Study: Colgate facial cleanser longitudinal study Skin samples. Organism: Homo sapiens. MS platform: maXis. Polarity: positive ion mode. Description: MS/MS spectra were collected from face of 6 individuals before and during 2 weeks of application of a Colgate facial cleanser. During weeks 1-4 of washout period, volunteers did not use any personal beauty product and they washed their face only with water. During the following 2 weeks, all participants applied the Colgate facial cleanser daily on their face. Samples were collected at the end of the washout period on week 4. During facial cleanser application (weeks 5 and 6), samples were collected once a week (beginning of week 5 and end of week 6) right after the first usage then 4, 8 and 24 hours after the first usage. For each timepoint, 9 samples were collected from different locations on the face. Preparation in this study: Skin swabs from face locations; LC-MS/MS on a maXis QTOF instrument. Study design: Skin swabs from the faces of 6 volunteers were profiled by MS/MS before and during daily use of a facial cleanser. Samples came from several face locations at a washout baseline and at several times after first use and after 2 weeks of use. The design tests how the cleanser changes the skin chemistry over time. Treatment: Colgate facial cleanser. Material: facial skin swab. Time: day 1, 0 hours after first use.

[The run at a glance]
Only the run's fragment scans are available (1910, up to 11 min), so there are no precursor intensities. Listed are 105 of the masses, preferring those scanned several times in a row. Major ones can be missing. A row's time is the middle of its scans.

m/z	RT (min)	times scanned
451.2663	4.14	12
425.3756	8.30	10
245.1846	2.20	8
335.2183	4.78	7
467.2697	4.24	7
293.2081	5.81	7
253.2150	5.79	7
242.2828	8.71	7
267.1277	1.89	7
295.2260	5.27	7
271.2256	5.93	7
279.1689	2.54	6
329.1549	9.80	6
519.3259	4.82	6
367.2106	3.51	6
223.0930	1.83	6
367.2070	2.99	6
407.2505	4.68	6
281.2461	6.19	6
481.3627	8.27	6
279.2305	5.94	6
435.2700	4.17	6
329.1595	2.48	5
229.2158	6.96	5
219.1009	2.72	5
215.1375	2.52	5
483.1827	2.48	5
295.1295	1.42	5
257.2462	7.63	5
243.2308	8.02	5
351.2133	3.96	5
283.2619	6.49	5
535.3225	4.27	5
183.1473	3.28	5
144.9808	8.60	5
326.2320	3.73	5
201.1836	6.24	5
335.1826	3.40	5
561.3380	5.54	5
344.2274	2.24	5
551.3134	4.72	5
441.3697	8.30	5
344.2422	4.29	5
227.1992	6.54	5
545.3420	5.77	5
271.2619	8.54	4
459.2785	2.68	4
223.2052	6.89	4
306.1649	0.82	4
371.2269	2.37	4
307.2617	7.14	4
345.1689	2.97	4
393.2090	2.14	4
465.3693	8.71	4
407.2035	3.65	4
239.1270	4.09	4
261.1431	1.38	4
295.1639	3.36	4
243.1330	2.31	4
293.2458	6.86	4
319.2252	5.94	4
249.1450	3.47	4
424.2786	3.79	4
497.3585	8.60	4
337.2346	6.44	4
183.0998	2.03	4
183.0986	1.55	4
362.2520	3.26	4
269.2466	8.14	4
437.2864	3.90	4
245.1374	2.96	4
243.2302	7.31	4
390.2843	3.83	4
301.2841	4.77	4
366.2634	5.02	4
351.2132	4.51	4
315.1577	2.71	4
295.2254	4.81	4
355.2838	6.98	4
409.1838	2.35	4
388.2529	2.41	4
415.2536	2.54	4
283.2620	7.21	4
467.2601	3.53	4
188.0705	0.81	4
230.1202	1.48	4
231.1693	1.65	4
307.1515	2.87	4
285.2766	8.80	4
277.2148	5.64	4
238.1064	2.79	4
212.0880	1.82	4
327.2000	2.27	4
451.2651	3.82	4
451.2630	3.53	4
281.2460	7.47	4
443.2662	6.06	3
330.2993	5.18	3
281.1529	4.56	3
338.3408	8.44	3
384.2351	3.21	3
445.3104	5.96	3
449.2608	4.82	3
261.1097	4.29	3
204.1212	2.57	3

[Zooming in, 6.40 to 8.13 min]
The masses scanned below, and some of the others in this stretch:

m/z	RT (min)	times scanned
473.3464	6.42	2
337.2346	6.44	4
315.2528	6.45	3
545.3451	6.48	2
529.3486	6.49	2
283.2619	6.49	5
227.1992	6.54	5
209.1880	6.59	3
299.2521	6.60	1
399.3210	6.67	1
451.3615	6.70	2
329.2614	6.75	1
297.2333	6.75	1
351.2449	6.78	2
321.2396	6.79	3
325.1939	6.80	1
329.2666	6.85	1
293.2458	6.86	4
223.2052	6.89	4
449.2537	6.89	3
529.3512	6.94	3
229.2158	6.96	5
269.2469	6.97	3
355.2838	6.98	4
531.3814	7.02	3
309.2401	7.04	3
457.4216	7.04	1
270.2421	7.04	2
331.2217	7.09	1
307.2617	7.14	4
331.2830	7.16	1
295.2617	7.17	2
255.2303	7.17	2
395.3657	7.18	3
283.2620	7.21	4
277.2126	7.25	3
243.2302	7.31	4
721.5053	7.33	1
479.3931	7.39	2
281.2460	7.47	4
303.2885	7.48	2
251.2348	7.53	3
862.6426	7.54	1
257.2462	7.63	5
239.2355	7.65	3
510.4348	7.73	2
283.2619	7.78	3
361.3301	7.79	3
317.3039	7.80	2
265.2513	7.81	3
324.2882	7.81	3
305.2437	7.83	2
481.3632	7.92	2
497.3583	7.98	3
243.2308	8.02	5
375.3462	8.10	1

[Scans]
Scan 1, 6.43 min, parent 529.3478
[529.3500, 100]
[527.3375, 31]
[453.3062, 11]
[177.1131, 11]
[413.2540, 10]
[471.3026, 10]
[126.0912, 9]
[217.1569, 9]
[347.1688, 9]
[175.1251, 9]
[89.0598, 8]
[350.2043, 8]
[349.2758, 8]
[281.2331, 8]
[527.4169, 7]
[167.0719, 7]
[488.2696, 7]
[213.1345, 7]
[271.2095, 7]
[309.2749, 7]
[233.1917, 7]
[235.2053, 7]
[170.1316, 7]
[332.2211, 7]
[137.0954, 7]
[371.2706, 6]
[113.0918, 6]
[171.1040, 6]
Ion formula probably C30H50NaO6+. A better scan would help confirm this.

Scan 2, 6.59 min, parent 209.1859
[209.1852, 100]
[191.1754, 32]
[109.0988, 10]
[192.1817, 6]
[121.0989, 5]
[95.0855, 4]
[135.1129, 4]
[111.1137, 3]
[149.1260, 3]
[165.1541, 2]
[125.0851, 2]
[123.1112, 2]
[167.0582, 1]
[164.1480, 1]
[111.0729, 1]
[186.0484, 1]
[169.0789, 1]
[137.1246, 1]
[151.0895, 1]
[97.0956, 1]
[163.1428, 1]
Mass differences fit H2O to 191.1754. Ranked ion formulas (unconfirmed): C12H26NaO+ 0.10. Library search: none.

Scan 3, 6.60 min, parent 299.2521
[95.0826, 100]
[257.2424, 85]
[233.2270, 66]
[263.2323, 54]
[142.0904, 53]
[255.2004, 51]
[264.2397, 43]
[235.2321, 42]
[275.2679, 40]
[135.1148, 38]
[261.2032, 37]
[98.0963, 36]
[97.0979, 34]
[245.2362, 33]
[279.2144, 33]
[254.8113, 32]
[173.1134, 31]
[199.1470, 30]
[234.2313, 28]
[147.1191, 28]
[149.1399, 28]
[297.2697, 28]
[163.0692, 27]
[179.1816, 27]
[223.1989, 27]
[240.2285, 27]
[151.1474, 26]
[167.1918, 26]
Mass differences fit 2 H2O to 263.2323, C2H2O to 257.2424. Fragments with one fitting formula: 149.1399 C5H17N4O+, 98.0963 C6H12N+. No formula scored well. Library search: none.

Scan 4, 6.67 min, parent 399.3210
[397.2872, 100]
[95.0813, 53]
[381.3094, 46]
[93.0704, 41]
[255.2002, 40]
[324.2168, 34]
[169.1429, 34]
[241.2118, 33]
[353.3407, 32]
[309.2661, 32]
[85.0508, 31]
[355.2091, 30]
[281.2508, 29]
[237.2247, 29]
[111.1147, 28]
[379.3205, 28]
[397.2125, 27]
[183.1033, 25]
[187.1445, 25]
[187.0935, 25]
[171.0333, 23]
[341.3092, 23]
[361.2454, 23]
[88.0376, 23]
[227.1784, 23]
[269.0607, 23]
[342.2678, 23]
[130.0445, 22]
Mass differences fit H2O to 381.3094. Fragments with one fitting formula: 93.0704 C7H9+. No formula scored well. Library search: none.

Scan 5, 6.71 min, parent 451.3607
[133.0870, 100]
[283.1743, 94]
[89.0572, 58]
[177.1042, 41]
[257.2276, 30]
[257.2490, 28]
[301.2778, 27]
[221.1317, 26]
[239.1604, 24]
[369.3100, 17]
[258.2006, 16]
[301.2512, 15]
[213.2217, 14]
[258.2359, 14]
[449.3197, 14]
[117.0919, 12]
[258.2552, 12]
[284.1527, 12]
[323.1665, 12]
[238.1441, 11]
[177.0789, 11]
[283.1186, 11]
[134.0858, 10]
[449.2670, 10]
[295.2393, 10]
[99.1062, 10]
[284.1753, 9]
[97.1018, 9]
Ion C24H51O7+, likely [M+H]+ of C24H50O7; structure open.

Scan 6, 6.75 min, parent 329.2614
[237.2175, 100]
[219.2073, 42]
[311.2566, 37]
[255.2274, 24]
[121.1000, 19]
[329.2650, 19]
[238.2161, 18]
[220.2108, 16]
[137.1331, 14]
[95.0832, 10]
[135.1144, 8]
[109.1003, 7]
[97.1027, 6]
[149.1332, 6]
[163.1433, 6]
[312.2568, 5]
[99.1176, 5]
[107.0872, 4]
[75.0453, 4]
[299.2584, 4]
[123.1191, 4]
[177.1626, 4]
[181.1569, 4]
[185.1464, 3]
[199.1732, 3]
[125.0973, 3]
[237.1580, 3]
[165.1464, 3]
Fragments with one fitting formula: 149.1332 C11H17+, 137.1331 C10H17+, 99.1176 C7H15+. No formula scored well. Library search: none.

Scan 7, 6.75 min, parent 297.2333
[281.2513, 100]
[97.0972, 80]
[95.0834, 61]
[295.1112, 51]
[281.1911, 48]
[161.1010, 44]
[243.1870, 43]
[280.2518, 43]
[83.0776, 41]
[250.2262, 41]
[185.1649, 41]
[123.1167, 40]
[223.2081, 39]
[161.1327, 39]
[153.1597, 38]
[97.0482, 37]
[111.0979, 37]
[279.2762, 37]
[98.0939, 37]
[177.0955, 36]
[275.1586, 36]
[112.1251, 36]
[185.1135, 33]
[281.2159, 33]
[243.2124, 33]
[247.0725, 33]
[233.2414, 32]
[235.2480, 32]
Fragments with one fitting formula: 161.1327 C12H17+, 123.1167 C9H15+. No formula scored well. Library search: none.

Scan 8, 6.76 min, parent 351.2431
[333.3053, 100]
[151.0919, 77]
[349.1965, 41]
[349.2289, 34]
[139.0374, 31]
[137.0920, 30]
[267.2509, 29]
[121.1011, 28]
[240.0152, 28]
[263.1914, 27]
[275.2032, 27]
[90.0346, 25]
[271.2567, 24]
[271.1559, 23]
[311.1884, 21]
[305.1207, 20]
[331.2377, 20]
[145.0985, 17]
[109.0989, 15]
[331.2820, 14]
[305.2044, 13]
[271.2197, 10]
Mass differences fit HF to 331.2377. Fragments with one fitting formula: 121.1011 C9H13+, 90.0346 C6H4N+. No formula scored well. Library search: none.

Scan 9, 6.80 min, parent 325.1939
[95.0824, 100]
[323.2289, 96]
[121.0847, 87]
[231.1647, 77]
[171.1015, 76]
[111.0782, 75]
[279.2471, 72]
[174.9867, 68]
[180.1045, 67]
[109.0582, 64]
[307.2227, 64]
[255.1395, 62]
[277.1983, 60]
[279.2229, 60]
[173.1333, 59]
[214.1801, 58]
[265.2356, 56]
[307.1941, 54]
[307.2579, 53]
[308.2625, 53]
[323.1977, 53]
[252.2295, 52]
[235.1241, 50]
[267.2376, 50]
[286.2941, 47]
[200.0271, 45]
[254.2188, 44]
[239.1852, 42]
Fragments with one fitting formula: 173.1333 C13H17+, 121.0847 C5H13O3+. No formula scored well. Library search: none.

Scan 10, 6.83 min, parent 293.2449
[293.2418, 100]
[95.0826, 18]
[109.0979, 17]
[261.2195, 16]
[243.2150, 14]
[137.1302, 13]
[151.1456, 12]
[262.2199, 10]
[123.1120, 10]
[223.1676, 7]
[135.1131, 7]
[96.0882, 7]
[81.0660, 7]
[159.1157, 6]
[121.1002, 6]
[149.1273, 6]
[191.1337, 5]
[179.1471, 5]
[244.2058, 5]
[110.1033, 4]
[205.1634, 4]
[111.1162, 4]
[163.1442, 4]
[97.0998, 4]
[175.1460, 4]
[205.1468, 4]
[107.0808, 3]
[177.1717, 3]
Mass differences fit CH4O to 261.2195. Fragments with one fitting formula: 111.1162 C8H15+, 107.0808 C3H11N2O2+, 97.0998 C7H13+. No formula scored well. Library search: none.

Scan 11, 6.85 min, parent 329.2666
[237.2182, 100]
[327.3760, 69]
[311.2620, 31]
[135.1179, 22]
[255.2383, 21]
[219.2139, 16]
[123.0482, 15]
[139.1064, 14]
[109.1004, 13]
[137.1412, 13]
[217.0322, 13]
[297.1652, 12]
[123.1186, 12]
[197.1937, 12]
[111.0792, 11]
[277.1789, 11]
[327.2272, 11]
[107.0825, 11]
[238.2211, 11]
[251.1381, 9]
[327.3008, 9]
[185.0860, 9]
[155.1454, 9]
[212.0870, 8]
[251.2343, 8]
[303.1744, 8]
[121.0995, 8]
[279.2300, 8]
Ion formula probably C19H37O4+. Much of the strong signal is not assigned to this ion.

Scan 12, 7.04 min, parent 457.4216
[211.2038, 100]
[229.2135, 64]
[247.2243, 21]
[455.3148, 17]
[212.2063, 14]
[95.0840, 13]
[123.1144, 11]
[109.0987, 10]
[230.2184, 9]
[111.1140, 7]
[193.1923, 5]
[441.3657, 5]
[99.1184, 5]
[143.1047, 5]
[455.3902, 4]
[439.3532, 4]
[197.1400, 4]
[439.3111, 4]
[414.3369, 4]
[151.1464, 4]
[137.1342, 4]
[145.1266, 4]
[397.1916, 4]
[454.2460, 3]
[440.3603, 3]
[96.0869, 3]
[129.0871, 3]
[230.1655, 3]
Ion formula probably C28H57O4+. A better scan would help confirm this.
Annotated peaks:
  m/z 211.2038 C14H27O+
  m/z 247.2243 C14H31O3+

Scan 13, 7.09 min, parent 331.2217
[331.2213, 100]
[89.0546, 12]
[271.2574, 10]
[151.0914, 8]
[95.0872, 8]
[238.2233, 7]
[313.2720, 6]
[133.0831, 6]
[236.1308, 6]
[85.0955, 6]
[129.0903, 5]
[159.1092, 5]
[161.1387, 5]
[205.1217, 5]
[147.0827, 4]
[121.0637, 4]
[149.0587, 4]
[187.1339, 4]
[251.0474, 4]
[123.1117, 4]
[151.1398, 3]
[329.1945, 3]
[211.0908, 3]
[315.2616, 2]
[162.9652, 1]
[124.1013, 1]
Ion formula probably C19H32NaO3+. Another ion of the same compound would help confirm this.

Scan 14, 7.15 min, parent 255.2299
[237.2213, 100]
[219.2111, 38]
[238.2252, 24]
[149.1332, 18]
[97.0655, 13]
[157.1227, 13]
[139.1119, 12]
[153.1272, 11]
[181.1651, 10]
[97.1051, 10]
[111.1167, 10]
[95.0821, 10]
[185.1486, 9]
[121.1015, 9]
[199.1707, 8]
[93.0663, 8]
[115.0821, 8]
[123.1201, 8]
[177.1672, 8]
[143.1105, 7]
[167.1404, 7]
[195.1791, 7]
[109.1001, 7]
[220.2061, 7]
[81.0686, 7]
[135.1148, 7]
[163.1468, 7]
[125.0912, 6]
Composition C16H31O2+; not identified further. A better scan would help confirm this.
Annotated peaks:
  m/z 81.0686 C6H9+ loss of C10H22O2
  m/z 97.0655 C6H9O+ loss of C10H22O
  m/z 109.1001 C8H13+ loss of C8H18O2
  m/z 111.1167 C8H15+ loss of C8H16O2
  m/z 121.1015 C9H13+
  m/z 139.1119 C9H15O+ loss of C7H16O
  m/z 153.1272 C10H17O+ loss of C6H14O
  m/z 157.1227 C9H17O2+ loss of C7H14
  m/z 219.2111 C16H27+ loss of 2 H2O
  m/z 237.2213 C16H29O+ loss of H2O

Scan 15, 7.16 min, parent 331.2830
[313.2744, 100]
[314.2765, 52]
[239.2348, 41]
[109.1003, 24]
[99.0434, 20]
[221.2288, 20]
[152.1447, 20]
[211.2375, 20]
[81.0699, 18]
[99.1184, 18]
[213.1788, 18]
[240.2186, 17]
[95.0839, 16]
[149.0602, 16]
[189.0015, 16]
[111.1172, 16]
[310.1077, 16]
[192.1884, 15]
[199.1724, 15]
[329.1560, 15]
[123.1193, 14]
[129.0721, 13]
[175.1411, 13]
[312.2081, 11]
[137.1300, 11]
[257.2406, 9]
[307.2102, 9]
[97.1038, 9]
Ion C19H39O4+, likely [M+H]+ of C19H38O4; structure open.

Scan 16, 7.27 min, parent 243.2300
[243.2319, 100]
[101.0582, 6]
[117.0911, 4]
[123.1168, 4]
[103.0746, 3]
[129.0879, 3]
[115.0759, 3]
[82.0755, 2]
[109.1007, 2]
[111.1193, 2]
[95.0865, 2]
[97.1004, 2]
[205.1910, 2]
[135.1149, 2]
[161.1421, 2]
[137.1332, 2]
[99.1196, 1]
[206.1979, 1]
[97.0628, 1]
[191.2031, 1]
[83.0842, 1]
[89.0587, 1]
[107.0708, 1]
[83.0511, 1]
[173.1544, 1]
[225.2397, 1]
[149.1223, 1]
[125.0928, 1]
Fragments with one fitting formula: 97.1004 C7H13+, 89.0587 C4H9O2+, 83.0842 C6H11+. Commonly read as 89.0587 (polyethylene glycol unit), though other structures fit. No formula scored well. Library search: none.

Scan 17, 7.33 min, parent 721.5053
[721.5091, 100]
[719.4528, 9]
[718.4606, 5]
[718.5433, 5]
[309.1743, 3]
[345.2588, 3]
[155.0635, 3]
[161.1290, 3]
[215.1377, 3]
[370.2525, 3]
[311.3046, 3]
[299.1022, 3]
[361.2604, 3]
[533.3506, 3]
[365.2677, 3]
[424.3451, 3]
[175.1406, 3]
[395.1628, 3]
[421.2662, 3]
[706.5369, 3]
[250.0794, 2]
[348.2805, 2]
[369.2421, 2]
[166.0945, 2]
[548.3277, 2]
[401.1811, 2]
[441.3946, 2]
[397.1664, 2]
Ion formula probably C36H74NaO12+. Another ion of the same compound would help confirm this.

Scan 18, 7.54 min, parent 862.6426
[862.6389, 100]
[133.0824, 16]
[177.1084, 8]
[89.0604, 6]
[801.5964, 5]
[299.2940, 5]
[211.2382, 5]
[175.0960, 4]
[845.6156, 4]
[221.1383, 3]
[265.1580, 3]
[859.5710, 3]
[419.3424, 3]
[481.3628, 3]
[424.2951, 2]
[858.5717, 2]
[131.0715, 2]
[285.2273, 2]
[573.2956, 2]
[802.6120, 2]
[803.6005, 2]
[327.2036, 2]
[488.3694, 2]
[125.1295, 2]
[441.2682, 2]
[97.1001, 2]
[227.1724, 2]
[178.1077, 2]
Mass differences fit NH3 to 845.6156. Fragments with one fitting formula: 97.1001 C7H13+, 89.0604 C4H9O2+. Commonly read as 89.0604 (polyethylene glycol unit), though other structures fit. No formula scored well. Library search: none.

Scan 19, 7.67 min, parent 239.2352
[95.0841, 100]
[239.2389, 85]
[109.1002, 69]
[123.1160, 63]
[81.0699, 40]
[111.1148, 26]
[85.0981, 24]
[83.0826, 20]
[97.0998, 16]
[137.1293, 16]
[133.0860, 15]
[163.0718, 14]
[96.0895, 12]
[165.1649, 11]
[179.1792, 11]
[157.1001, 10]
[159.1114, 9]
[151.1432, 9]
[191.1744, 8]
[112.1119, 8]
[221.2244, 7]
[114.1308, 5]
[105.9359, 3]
Ranked ion formulas (unconfirmed): C16H31O+ 0.86. Assuming C16H31O+: fragment formulas: 221.2244 C16H29+, 179.1792 C13H23+, 165.1649 C12H21+, 123.1160 C9H15+, 109.1002 C8H13+, 97.0998 C7H13+, 95.0841 C7H11+, 81.0699 C6H9+. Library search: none.

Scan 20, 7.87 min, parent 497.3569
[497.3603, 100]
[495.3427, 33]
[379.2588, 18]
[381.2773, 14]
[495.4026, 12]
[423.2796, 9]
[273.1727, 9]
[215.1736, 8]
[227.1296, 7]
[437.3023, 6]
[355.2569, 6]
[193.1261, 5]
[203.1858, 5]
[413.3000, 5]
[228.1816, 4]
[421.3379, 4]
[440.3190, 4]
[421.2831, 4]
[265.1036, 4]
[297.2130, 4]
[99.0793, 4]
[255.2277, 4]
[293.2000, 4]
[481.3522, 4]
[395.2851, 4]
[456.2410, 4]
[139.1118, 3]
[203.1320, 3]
Ion formula probably C30H50NaO4+. A better scan would help confirm this.

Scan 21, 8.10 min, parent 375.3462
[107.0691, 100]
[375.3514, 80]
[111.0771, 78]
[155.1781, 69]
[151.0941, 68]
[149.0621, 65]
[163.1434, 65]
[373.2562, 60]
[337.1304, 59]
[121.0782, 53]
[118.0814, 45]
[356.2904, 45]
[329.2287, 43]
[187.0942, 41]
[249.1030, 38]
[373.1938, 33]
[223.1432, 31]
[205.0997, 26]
Composition C22H47O4+; not identified further. A better scan would help confirm this.

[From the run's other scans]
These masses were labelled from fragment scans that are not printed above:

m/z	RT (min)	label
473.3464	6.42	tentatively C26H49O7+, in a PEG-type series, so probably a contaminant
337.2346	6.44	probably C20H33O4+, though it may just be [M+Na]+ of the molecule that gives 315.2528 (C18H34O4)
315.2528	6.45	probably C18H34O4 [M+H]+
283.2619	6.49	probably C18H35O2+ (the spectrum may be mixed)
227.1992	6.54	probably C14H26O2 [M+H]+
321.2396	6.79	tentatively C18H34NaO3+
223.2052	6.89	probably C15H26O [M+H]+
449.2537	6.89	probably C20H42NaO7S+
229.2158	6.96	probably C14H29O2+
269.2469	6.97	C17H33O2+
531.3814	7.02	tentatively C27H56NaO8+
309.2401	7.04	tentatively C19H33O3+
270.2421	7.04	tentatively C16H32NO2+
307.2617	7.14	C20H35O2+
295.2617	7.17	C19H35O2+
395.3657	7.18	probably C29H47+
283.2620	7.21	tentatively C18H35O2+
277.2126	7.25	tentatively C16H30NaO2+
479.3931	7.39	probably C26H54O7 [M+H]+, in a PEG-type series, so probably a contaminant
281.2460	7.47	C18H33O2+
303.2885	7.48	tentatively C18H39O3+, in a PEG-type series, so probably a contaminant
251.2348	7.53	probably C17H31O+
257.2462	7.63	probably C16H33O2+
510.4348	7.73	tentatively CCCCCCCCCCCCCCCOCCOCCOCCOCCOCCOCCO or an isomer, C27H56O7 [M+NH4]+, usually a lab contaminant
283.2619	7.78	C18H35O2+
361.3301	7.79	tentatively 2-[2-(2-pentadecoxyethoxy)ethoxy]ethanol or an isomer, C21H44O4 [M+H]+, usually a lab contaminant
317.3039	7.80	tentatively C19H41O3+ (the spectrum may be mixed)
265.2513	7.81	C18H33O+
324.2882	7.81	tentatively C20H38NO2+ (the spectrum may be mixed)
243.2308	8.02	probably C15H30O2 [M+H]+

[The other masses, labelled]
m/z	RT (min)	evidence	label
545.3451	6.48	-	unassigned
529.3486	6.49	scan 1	tentatively C30H50NaO6+
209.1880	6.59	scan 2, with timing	probably [M+H-H2O]+ of the molecule that gives 227.1992 (C14H26O2)
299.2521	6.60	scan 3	unassigned
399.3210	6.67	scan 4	unassigned
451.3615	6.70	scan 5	probably C24H50O7 [M+H]+
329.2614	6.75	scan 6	unassigned
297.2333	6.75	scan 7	unassigned
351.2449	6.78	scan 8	unassigned
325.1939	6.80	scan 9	unassigned
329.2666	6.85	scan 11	tentatively C19H37O4+ (the spectrum may be mixed)
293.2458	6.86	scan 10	unassigned
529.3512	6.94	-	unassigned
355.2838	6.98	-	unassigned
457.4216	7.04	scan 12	tentatively C28H57O4+
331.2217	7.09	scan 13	tentatively C19H32NaO3+
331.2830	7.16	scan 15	probably C19H38O4 [M+H]+
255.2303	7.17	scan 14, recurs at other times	probably C16H31O2+ (perhaps background, or a peak's tail)
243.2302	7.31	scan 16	unassigned
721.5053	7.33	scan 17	tentatively C36H74NaO12+
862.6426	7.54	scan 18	unassigned
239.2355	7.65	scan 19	unassigned
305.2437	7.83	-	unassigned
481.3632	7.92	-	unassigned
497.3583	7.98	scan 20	tentatively C30H50NaO4+
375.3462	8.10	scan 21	probably C22H47O4+

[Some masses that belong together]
- At 6.54 min, 2 masses probably come from one molecule, C14H26O2: 227.1992 [M+H]+ and 209.1880 [M+H-H2O]+.